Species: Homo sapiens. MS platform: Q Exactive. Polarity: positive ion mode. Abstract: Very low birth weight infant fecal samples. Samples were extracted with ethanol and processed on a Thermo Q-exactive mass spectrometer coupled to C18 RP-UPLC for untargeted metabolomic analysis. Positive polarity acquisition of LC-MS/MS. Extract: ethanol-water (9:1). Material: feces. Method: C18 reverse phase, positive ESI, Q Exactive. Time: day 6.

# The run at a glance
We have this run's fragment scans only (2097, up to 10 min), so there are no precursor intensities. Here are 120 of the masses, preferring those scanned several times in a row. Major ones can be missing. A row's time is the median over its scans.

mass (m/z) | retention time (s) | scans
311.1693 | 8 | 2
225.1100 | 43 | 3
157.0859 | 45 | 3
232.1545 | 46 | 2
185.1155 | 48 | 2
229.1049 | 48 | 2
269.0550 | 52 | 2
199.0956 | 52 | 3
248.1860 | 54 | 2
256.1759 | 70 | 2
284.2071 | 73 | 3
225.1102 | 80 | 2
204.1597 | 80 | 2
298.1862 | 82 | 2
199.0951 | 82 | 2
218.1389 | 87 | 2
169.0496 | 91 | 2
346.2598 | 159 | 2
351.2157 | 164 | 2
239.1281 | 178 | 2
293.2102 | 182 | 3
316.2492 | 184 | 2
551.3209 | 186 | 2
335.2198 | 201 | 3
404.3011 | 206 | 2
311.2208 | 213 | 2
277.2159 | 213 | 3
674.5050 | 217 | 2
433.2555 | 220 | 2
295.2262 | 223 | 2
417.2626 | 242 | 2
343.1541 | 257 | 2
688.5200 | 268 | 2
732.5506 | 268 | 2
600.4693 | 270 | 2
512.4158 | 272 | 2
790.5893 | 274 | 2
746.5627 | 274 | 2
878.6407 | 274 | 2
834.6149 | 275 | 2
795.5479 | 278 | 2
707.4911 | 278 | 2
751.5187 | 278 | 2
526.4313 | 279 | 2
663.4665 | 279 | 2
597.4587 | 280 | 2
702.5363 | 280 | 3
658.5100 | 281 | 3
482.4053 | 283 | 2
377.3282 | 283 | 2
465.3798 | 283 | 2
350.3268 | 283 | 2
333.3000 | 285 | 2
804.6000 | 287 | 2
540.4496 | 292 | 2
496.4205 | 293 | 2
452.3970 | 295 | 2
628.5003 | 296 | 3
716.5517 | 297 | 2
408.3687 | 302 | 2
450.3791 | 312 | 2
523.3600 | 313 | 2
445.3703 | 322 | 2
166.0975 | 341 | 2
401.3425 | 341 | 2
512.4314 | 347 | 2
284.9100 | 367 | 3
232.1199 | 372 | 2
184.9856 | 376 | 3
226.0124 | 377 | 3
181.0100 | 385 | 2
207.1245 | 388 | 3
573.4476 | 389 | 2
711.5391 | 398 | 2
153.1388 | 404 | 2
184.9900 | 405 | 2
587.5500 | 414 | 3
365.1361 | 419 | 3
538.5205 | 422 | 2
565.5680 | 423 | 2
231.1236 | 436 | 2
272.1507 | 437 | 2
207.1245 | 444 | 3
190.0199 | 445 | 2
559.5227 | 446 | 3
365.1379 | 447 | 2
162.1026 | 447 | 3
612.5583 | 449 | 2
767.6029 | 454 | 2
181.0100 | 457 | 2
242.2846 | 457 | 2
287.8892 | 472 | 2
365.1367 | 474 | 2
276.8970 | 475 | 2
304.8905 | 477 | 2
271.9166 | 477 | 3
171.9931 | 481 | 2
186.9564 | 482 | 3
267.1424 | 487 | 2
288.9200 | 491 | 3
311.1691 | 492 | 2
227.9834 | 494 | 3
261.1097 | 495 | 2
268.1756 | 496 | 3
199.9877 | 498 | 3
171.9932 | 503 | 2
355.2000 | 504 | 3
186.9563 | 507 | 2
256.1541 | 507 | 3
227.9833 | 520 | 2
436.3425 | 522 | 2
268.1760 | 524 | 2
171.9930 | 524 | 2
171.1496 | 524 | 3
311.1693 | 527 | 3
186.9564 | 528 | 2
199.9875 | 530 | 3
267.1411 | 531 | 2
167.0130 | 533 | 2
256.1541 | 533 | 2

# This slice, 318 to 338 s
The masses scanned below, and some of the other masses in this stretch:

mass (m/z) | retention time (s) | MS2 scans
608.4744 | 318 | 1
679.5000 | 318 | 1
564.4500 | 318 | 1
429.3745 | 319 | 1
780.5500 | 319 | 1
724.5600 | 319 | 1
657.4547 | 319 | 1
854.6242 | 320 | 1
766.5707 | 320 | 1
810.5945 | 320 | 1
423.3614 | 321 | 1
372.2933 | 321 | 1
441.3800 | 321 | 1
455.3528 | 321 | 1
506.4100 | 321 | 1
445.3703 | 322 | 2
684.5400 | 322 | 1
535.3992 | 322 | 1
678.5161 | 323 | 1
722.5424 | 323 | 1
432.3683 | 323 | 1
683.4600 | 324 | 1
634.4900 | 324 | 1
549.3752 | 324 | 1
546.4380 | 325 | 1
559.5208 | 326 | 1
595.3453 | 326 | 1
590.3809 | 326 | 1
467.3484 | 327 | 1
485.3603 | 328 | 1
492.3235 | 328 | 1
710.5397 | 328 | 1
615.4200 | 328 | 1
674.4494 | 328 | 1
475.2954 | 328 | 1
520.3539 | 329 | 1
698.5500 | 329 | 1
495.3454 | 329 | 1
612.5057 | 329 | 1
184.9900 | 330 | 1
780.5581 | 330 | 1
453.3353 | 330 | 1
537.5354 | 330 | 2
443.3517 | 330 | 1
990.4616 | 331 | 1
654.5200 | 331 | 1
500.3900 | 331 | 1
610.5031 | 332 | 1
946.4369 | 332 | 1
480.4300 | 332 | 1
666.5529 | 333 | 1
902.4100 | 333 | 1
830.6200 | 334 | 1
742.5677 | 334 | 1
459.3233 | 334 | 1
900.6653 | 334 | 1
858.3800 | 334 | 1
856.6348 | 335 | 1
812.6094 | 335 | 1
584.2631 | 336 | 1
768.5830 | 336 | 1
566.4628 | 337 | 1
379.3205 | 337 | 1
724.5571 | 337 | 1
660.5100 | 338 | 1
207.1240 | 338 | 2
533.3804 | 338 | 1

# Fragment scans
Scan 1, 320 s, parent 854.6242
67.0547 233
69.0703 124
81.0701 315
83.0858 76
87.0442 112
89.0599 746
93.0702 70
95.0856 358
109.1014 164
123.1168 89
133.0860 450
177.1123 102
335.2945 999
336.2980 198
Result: Low-mass fragments fit 123.1168 C9H15+, 109.1014 C8H13+, 95.0856 C7H11+, 93.0702 C7H9+, 89.0599 C4H9O2+, 87.0442 C4H7O2+, 83.0858 C6H11+, 81.0701 C6H9+, 69.0703 C5H9+, 67.0547 C5H7+. No confident formula. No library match.

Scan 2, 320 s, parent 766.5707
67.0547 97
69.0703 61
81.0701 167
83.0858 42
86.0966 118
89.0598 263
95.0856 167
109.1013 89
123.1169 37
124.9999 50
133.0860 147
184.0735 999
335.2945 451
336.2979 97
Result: Lipid: PC O-36:5 (C44H80NO7P, [M+H]+).
Assigned peaks:
- 335.2945 C22H39O2+
- 184.0735 C5H15NO4P+
- 124.9999 C2H6O4P+
- 109.1013 C8H13+
- 95.0856 C7H11+
- 86.0966 C5H12N+
- 83.0858 C6H11+
- 81.0701 C6H9+
- 69.0703 C5H9+
- 67.0547 C5H7+

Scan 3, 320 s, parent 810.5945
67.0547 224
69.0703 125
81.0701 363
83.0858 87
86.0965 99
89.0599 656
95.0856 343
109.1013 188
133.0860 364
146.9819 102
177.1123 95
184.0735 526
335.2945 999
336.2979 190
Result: Low-mass fragments fit 109.1013 C8H13+, 95.0856 C7H11+, 89.0599 C4H9O2+, 86.0965 C5H12N+, 83.0858 C6H11+, 81.0701 C6H9+, 69.0703 C5H9+, 67.0547 C5H7+. No confident formula. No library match.

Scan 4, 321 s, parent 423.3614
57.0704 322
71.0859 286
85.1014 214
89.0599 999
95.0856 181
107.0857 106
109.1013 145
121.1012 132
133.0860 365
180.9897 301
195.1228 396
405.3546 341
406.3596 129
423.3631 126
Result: Ion formula C30H47O+; adduct and structure open. This ion alone may not settle the call.

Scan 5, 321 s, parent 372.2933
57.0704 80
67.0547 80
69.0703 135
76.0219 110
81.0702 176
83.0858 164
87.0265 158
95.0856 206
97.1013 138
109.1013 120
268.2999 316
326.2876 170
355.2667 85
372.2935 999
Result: Likely formula C21H41NO2S ([M+H]+, ion C21H42NO2S+).
Assigned peaks:
- 372.2935 precursor
- 355.2667 C21H39O2S+ (loss of NH3)
- 326.2876 C20H40NS+ (loss of CH2O2)
- 268.2999 C18H38N+ (loss of C3H4O2S)
- 109.1013 C8H13+
- 97.1013 C7H13+
- 95.0856 C7H11+
- 87.0265 C4H7S+
- 83.0858 C6H11+
- 81.0702 C6H9+
- 76.0219 C2H6NS+
- 69.0703 C5H9+
- 67.0547 C5H7+
- 57.0704 C4H9+
Ranked candidates for C21H41NO2S [M+H]+:
- CCCCCCCCCCCCCCCCCC1NC(C(=O)O)CS1 (in silico), p=20%
- something else, p=80%

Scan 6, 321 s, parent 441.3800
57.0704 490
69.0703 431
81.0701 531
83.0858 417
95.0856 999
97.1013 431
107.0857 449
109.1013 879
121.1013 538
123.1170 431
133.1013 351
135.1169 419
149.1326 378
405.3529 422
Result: Low-mass fragments fit 149.1326 C11H17+, 135.1169 C10H15+, 123.1170 C9H15+, 121.1013 C9H13+, 109.1013 C8H13+, 107.0857 C8H11+, 97.1013 C7H13+, 95.0856 C7H11+, 83.0858 C6H11+, 81.0701 C6H9+, 69.0703 C5H9+, 57.0704 C4H9+. Ranked ion formulas (unconfirmed): C24H49N4O3+ 0.26. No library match.

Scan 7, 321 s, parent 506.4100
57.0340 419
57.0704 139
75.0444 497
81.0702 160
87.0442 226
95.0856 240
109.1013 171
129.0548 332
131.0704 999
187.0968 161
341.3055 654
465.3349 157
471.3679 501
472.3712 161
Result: Low-mass fragments fit 109.1013 C8H13+, 95.0856 C7H11+, 87.0442 C4H7O2+, 81.0702 C6H9+, 75.0444 C3H7O2+, 57.0704 C4H9+, 57.0340 C3H5O+. No confident formula. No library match.

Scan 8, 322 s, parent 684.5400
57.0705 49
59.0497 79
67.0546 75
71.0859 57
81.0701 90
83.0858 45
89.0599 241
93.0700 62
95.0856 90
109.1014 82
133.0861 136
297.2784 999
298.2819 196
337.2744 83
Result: Tentative composition C39H74NO8+.
Assigned peaks:
- 337.2744 C21H37O3+
- 297.2784 C19H37O2+
- 109.1014 C8H13+
- 95.0856 C7H11+
- 93.0700 C7H9+
- 83.0858 C6H11+
- 81.0701 C6H9+
- 71.0859 C5H11+
- 67.0546 C5H7+
- 59.0497 C3H7O+
- 57.0705 C4H9+
Ranked candidates for C39H70O8 [M+NH4]+:
- Plagioneurin a, CCCCCCCCCCCCC(O)C1CCC(C(O)CC(CCCCC(O)CCCCCCCC2=CC(C)OC2=O)OC(C)=O)O1, p=15%
- Uvaribonin, CCCCCCCCCCCCC(O)C1CCC(C(CC(O)CCCCCCCCCC(O)CCC2=CC(C)OC2=O)OC(C)=O)O1, p=7%
- something else, p=78%

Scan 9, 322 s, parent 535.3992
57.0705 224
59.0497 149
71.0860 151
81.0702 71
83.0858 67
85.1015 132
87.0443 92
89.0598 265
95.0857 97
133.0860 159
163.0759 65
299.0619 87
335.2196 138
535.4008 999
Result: Low-mass fragments fit 95.0857 C7H11+, 89.0598 C4H9O2+, 87.0443 C4H7O2+, 85.1015 C6H13+, 83.0858 C6H11+, 81.0702 C6H9+, 71.0860 C5H11+, 59.0497 C3H7O+, 57.0705 C4H9+. No confident formula. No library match.

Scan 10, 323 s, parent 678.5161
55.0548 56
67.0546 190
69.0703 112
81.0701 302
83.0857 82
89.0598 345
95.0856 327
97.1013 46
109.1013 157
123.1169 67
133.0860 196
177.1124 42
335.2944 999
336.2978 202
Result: Low-mass fragments fit 123.1169 C9H15+, 109.1013 C8H13+, 95.0856 C7H11+, 89.0598 C4H9O2+, 83.0857 C6H11+, 81.0701 C6H9+, 69.0703 C5H9+, 67.0546 C5H7+, 55.0548 C4H7+. Ranked ion formulas (unconfirmed): C36H72NO10+ 0.48. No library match.

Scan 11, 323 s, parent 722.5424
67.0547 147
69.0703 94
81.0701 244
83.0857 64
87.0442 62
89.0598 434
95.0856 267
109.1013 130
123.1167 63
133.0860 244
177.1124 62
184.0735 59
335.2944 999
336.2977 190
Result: Low-mass fragments fit 123.1167 C9H15+, 109.1013 C8H13+, 95.0856 C7H11+, 89.0598 C4H9O2+, 87.0442 C4H7O2+, 83.0857 C6H11+, 81.0701 C6H9+, 69.0703 C5H9+, 67.0547 C5H7+. Ranked ion formulas (unconfirmed): C38H76NO11+ 0.22. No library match.

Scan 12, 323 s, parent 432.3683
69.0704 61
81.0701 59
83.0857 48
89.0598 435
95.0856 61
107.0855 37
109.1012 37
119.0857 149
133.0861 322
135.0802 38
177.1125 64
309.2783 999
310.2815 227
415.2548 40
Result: Ion formula C24H50NO5+; adduct and structure open. Much of the strong signal is not assigned to this ion.

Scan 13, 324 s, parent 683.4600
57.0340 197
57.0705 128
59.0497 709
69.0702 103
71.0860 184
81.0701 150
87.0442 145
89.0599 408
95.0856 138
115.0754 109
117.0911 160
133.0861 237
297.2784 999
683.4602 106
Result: Low-mass fragments fit 95.0856 C7H11+, 89.0599 C4H9O2+, 87.0442 C4H7O2+, 81.0701 C6H9+, 71.0860 C5H11+, 69.0702 C5H9+, 59.0497 C3H7O+, 57.0705 C4H9+, 57.0340 C3H5O+. No confident formula. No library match.

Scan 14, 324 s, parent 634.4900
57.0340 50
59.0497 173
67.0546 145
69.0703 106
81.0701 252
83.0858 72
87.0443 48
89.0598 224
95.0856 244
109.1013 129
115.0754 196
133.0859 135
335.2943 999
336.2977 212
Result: Tentative composition C32H69NNaO9+. This ion alone may not settle the call.
Assigned peaks:
- 115.0754 C6H11O2+
- 109.1013 C8H13+
- 95.0856 C7H11+
- 87.0443 C4H7O2+
- 83.0858 C6H11+
- 81.0701 C6H9+
- 69.0703 C5H9+
- 67.0546 C5H7+
- 59.0497 C3H7O+
- 57.0340 C3H5O+

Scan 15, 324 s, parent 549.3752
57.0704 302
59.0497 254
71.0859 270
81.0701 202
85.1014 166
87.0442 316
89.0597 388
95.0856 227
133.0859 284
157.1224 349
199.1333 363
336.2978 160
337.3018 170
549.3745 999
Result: Tentative composition C30H54NaO7+.
Assigned peaks:
- 549.3745 precursor
- 199.1333 C11H19O3+
- 157.1224 C9H17O2+
- 95.0856 C7H11+
- 87.0442 C4H7O2+
- 85.1014 C6H13+
- 81.0701 C6H9+
- 71.0859 C5H11+
- 59.0497 C3H7O+
- 57.0704 C4H9+

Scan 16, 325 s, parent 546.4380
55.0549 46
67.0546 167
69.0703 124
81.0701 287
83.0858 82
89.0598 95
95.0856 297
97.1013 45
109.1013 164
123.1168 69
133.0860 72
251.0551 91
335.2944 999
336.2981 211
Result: Tentative composition C30H60NO7+. A better scan would help confirm this.

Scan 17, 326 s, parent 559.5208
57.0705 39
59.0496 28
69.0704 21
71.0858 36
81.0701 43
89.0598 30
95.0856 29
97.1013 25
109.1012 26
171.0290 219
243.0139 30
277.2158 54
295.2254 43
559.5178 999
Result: Low-mass fragments fit 109.1012 C8H13+, 97.1013 C7H13+, 95.0856 C7H11+, 89.0598 C4H9O2+, 81.0701 C6H9+, 71.0858 C5H11+, 69.0704 C5H9+, 59.0496 C3H7O+, 57.0705 C4H9+. No confident formula. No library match.

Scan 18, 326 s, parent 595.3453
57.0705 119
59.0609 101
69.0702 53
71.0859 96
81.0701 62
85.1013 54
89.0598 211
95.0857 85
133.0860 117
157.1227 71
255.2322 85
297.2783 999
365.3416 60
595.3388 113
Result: Low-mass fragments fit 157.1227 C9H17O2+, 95.0857 C7H11+, 89.0598 C4H9O2+, 85.1013 C6H13+, 81.0701 C6H9+, 71.0859 C5H11+, 69.0702 C5H9+, 59.0609 C2H7N2+, 57.0705 C4H9+. Ranked ion formulas (unconfirmed): C30H52NaO10+ 0.12; C32H51O10+ 0.10. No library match.

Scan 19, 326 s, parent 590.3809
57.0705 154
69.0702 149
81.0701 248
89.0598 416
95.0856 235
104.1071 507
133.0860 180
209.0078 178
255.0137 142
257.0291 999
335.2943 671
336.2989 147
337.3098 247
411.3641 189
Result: Low-mass fragments fit 104.1071 C5H14NO+, 95.0856 C7H11+, 89.0598 C4H9O2+, 81.0701 C6H9+, 69.0702 C5H9+, 57.0705 C4H9+. Ranked ion formulas (unconfirmed): C30H57NO8P+ 0.26. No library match.

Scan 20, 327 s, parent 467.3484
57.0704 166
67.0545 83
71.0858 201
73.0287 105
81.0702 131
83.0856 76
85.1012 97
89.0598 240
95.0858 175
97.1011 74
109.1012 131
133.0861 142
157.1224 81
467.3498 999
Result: Tentative composition C29H48NaO3+. This ion alone may not settle the call.
Assigned peaks:
- 467.3498 precursor
- 157.1224 C9H17O2+
- 109.1012 C8H13+
- 97.1011 C7H13+
- 95.0858 C7H11+
- 85.1012 C6H13+
- 83.0856 C6H11+
- 81.0702 C6H9+
- 73.0287 C3H5O2+
- 71.0858 C5H11+
- 67.0545 C5H7+
- 57.0704 C4H9+

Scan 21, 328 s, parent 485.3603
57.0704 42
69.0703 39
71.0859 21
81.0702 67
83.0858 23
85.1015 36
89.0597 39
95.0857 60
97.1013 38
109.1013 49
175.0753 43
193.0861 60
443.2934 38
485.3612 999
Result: Tentative composition C29H50NaO4+.
Assigned peaks:
- 485.3612 precursor
- 193.0861 C11H13O3+
- 175.0753 C11H11O2+
- 109.1013 C8H13+
- 97.1013 C7H13+
- 95.0857 C7H11+
- 85.1015 C6H13+
- 83.0858 C6H11+
- 81.0702 C6H9+
- 71.0859 C5H11+
- 69.0703 C5H9+
- 57.0704 C4H9+

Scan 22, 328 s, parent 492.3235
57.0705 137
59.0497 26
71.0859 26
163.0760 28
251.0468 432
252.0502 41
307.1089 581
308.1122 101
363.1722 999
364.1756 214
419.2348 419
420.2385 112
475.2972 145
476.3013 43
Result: Tentatively bis(2,4-ditert-butylphenyl) hydrogen phosphate, CC(C)(C)c1ccc(OP(=O)(O)Oc2ccc(C(C)(C)C)cc2C(C)(C)C)c(C(C)(C)C)c1 (C28H43O4P, [M+NH4]+). Likely class: Organic phosphoric acids and derivatives.
Assigned peaks:
- 475.2972 C28H44O4P+ (loss of NH3)
- 419.2348 C24H36O4P+ (loss of C4H11N)
- 363.1722 C20H28O4P+ (loss of C8H19N)
- 307.1089 C16H20O4P+ (loss of C12H27N)
- 251.0468 C12H12O4P+
- 57.0705 C4H9+
Ranked candidates for C28H43O4P [M+NH4]+:
- bis(2,4-ditert-butylphenyl) hydrogen phosphate, CC(C)(C)c1ccc(OP(=O)(O)Oc2ccc(C(C)(C)C)cc2C(C)(C)C)c(C(C)(C)C)c1, p=64%
- bis(2,6-ditert-butylphenyl) hydrogen phosphate, CC(C)(C)c1cccc(C(C)(C)C)c1OP(=O)(O)Oc1c(C(C)(C)C)cccc1C(C)(C)C, p=4%
- bis(3,5-ditert-butylphenyl) hydrogen phosphate, CC(C)(C)c1cc(OP(=O)(O)Oc2cc(C(C)(C)C)cc(C(C)(C)C)c2)cc(C(C)(C)C)c1, p=3%
- something else, p=29%

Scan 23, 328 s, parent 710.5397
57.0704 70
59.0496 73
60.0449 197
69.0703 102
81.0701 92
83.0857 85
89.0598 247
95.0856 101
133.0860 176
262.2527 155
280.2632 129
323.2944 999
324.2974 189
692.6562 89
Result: Low-mass fragments fit 95.0856 C7H11+, 89.0598 C4H9O2+, 83.0857 C6H11+, 81.0701 C6H9+, 69.0703 C5H9+, 60.0449 C2H6NO+, 59.0496 C3H7O+, 57.0704 C4H9+. No confident formula. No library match.

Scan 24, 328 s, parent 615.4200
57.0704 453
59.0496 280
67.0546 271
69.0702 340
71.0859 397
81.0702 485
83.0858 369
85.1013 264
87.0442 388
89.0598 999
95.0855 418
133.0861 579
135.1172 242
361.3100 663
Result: Likely formula C35H60O7 ([M+Na]+, ion C35H60NaO7+).
Assigned peaks:
- 135.1172 C10H15+
- 95.0855 C7H11+
- 87.0442 C4H7O2+
- 85.1013 C6H13+
- 83.0858 C6H11+
- 81.0702 C6H9+
- 71.0859 C5H11+
- 69.0702 C5H9+
- 67.0546 C5H7+
- 59.0496 C3H7O+
- 57.0704 C4H9+

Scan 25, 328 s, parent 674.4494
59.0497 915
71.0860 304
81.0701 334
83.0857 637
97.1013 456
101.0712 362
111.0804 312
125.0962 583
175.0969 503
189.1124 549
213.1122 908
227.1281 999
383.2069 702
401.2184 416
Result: Low-mass fragments fit 101.0712 C4H9N2O+, 97.1013 C7H13+, 83.0857 C6H11+, 81.0701 C6H9+, 71.0860 C5H11+, 59.0497 C3H7O+. Ranked ion formulas (unconfirmed): C35H64NO11+ 0.24. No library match.

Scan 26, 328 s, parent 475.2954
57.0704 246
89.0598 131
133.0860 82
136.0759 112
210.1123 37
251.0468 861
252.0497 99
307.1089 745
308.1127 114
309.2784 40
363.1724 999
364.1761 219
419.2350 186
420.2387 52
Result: Comes out with scan 22, and together they fit one molecule, C28H43O4P, as [M+NH4]+ there and [M+H]+ here. So this ion is probably C28H44O4P+.
Assigned peaks:
- 419.2350 C24H36O4P+ (loss of C4H8)
- 363.1724 C20H28O4P+ (loss of C8H16)
- 307.1089 C16H20O4P+ (loss of C12H24)
- 251.0468 C12H12O4P+
- 57.0704 C4H9+

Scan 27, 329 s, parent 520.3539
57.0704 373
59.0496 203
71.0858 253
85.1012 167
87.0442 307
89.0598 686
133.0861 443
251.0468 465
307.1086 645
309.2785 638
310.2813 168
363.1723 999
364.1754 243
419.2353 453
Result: Likely formula C30H47O4P ([M+NH4]+, ion C30H51NO4P+). A better scan would help confirm this.
Assigned peaks:
- 419.2353 C24H36O4P+ (loss of C6H15N)
- 363.1723 C20H28O4P+ (loss of C10H23N)
- 307.1086 C16H20O4P+
- 251.0468 C12H12O4P+
- 85.1012 C6H13+
- 71.0858 C5H11+
- 59.0496 C3H7O+
- 57.0704 C4H9+
Ranked candidates for C30H47O4P [M+NH4]+:
- bis(2,4-ditert-butylphenyl) ethyl phosphate, CCOP(=O)(Oc1ccc(C(C)(C)C)cc1C(C)(C)C)Oc1ccc(C(C)(C)C)cc1C(C)(C)C, p=35%
- something else, p=65%

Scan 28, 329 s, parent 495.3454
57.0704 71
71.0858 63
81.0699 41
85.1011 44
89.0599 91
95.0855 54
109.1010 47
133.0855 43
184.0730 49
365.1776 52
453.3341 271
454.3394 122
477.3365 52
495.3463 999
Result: Likely formula C30H48O4 ([M+Na]+, ion C30H48NaO4+).
Assigned peaks:
- 495.3463 precursor
- 477.3365 C30H46NaO3+ (loss of H2O)
- 453.3341 C28H46NaO3+ (loss of C2H2O)
- 109.1010 C8H13+
- 95.0855 C7H11+
- 85.1011 C6H13+
- 81.0699 C6H9+
- 71.0858 C5H11+
- 57.0704 C4H9+
Ranked candidates for C30H48O4 [M+Na]+:
- CC(=O)Oc1cccc(CC=C(C)CCCC(C)CCCC(C)CCCC(C)C)c1OC(C)=O, p=8%
- CC(=O)Oc1ccc(CC=C(C)CCCC(C)CCCC(C)CCCC(C)C)cc1OC(C)=O, p=6%
- CC(=O)Oc1ccc(OC(C)=O)c(CC=C(C)CCCC(C)CCCC(C)CCCC(C)C)c1, p=5%
- something else, p=81%

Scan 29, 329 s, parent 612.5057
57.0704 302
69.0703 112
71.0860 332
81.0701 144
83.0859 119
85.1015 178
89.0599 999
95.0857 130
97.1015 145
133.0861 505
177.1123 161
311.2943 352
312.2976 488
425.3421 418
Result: Likely formula C32H66O9 ([M+NH4]+, ion C32H70NO9+).
Assigned peaks:
- 311.2943 C20H39O2+
- 97.1015 C7H13+
- 95.0857 C7H11+
- 85.1015 C6H13+
- 83.0859 C6H11+
- 81.0701 C6H9+
- 71.0860 C5H11+
- 69.0703 C5H9+
- 57.0704 C4H9+
Ranked candidates for C32H66O9 [M+NH4]+:
- CCCCCCCCCCCCCCCCOCCOCCOCCOCCOCCOCCOCCOCCO, p=47%
- something else, p=53%

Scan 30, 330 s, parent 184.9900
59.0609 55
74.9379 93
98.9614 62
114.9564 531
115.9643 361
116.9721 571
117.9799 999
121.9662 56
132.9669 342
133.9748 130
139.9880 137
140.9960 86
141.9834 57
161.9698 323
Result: Likely inorganic or metal-containing ion.

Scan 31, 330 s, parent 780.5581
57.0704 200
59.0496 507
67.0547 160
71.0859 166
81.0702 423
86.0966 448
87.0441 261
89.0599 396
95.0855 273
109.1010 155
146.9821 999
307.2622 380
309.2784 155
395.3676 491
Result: Low-mass fragments fit 109.1010 C8H13+, 95.0855 C7H11+, 89.0599 C4H9O2+, 87.0441 C4H7O2+, 86.0966 C5H12N+, 81.0702 C6H9+, 71.0859 C5H11+, 67.0547 C5H7+, 59.0496 C3H7O+, 57.0704 C4H9+. No confident formula. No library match.

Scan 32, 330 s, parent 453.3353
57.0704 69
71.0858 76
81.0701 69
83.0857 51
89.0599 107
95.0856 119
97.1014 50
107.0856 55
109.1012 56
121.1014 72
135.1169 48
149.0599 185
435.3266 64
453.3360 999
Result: Ion formula C30H45O3+; adduct and structure open. A better scan would help confirm this.
Assigned peaks:
- 453.3360 precursor
- 435.3266 C30H43O2+ (loss of H2O)
- 149.0599 C9H9O2+
- 135.1169 C10H15+
- 121.1014 C9H13+
- 109.1012 C8H13+
- 107.0856 C8H11+
- 97.1014 C7H13+
- 95.0856 C7H11+
- 83.0857 C6H11+
- 81.0701 C6H9+
- 71.0858 C5H11+
- 57.0704 C4H9+

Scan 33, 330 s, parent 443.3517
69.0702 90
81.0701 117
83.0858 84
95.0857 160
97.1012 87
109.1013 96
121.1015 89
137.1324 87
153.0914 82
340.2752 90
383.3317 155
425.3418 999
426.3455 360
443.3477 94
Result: Likely formula C29H46O3 ([M+H]+, ion C29H47O3+).
Assigned peaks:
- 443.3477 precursor
- 425.3418 C29H45O2+ (loss of H2O)
- 383.3317 C27H43O+ (loss of C2H4O2)
- 153.0914 C9H13O2+
- 137.1324 C10H17+
- 121.1015 C9H13+
- 109.1013 C8H13+
- 97.1012 C7H13+
- 95.0857 C7H11+
- 83.0858 C6H11+
- 81.0701 C6H9+
- 69.0702 C5H9+
Ranked candidates for C29H46O3 [M+H]+:
- 7-Oxocholesteryl acetate, CC(=O)OC1CCC2(C)C(=CC(=O)C3C2CCC2(C)C(C(C)CCCC(C)C)CCC32)C1, p=24%
- CC(=O)C1(O)CCC2(C)C(=CC(=O)C3C2CCC2(C)C(C(C)CCCC(C)C)CCC32)C1, p=4%
- something else, p=72%

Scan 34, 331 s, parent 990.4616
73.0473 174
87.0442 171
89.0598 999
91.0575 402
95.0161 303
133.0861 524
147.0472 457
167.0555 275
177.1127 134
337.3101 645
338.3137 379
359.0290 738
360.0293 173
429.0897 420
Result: Low-mass fragments fit 89.0598 C4H9O2+, 87.0442 C4H7O2+. No confident formula. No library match.

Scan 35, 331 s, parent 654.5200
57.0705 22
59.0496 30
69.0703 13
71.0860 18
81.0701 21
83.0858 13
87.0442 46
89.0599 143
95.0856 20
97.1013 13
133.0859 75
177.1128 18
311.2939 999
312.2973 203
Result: Likely CCCCCCCCCCCCCCCCCC(=O)OCCOCCOCCOCCOCCOCCOCCOCCO or a close isomer (C34H68O10, [M+NH4]+).
Assigned peaks:
- 311.2939 C20H39O2+
- 87.0442 C4H7O2+

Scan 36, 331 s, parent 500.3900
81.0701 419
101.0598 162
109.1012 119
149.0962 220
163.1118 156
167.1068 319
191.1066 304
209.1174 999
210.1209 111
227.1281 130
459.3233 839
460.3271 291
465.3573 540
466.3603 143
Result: Low-mass fragments fit 109.1012 C8H13+, 81.0701 C6H9+. No confident formula. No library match.

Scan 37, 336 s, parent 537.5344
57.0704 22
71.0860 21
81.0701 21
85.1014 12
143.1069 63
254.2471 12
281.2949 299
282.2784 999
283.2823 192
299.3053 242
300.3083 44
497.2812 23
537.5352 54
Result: Tentatively N-[2-(hexadecanoylamino)ethyl]hexadecanamide, CCCCCCCCCCCCCCCC(=O)NCCNC(=O)CCCCCCCCCCCCCCC or a related isomer (C34H68N2O2, [M+H]+).
Assigned peaks:
- 537.5352 precursor
- 299.3053 C18H39N2O+
- 282.2784 C18H36NO+
- 281.2949 C18H37N2+
- 143.1069 C8H15O2+

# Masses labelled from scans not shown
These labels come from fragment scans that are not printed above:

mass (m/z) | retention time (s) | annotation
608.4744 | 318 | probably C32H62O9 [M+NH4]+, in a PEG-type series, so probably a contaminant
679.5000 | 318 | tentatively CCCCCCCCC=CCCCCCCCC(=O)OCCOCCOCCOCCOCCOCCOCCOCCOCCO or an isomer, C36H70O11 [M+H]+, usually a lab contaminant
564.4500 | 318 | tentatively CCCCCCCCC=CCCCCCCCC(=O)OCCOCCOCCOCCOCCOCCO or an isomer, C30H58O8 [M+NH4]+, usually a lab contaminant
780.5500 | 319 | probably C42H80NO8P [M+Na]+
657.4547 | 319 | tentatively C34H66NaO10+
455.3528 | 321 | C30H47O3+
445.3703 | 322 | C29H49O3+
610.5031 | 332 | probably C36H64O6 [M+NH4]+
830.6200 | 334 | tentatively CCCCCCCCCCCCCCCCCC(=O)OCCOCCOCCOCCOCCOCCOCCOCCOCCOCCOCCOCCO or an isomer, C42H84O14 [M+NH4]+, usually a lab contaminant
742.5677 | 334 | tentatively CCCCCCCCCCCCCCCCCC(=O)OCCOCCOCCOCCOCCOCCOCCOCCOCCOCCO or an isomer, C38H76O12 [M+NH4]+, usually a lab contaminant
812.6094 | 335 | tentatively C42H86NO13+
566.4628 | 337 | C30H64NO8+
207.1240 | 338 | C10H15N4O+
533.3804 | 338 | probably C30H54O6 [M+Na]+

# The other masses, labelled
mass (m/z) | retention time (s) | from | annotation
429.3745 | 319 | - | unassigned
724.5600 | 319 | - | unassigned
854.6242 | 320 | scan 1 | unassigned
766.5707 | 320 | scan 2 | PC O-36:5, C44H80NO7P [M+H]+
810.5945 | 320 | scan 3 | unassigned
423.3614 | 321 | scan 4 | probably C30H47O+
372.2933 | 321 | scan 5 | probably C21H41NO2S [M+H]+
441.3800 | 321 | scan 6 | unassigned
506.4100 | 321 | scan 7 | unassigned
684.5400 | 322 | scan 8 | tentatively C39H74NO8+
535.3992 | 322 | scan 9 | unassigned
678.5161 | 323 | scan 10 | unassigned
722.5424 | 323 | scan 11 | unassigned
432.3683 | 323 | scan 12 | probably C24H50NO5+ (the spectrum may be mixed)
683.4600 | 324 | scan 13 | unassigned
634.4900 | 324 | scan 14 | tentatively C32H69NNaO9+
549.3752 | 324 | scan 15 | tentatively C30H54NaO7+
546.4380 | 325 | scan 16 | tentatively C30H60NO7+
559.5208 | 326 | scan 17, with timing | probably [M+Na]+ of the molecule that gives 537.5354 (tentatively N-[2-(hexadecanoylamino)ethyl]hexadecanamide or an isomer), usually a lab contaminant
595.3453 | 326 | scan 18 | unassigned
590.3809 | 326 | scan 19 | unassigned
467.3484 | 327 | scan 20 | tentatively C29H48NaO3+
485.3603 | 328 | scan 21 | tentatively C29H50NaO4+
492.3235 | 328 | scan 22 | tentatively bis(2,4-ditert-butylphenyl) hydrogen phosphate, C28H43O4P [M+NH4]+, usually a lab contaminant
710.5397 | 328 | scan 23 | unassigned
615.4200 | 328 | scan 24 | probably C35H60O7 [M+Na]+
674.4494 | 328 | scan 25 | unassigned
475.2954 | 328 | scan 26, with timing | probably [M+H]+ of the molecule that gives 492.3235 (C28H43O4P), usually a lab contaminant
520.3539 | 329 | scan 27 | probably C30H47O4P [M+NH4]+
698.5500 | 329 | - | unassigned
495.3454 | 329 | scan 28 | probably C30H48O4 [M+Na]+
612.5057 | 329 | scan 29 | probably C32H66O9 [M+NH4]+
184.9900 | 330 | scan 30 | probably an inorganic or metal-containing ion
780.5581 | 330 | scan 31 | unassigned
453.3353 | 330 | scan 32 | probably C30H45O3+
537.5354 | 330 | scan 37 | tentatively N-[2-(hexadecanoylamino)ethyl]hexadecanamide or an isomer, C34H68N2O2 [M+H]+, usually a lab contaminant
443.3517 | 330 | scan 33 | probably C29H46O3 [M+H]+
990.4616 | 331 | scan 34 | unassigned
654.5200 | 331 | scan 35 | likely CCCCCCCCCCCCCCCCCC(=O)OCCOCCOCCOCCOCCOCCOCCOCCO or an isomer, C34H68O10 [M+NH4]+, usually a lab contaminant
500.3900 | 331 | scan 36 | unassigned
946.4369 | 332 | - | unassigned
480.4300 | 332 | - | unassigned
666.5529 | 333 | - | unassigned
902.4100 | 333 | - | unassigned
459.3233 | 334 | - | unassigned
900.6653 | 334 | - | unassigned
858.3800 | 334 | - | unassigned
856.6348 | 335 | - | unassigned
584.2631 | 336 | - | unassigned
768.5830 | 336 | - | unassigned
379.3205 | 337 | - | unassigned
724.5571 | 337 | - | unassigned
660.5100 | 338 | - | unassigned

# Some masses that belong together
- At 328 s, 2 masses probably come from one molecule, tentatively bis(2,4-ditert-butylphenyl) hydrogen phosphate (C28H43O4P), usually a lab contaminant: 492.3235 [M+NH4]+ and 475.2954 [M+H]+.
- At 330 s, 2 masses probably come from one molecule, tentatively N-[2-(hexadecanoylamino)ethyl]hexadecanamide or an isomer (C34H68N2O2), usually a lab contaminant: 537.5354 [M+H]+ and 559.5208 [M+Na]+.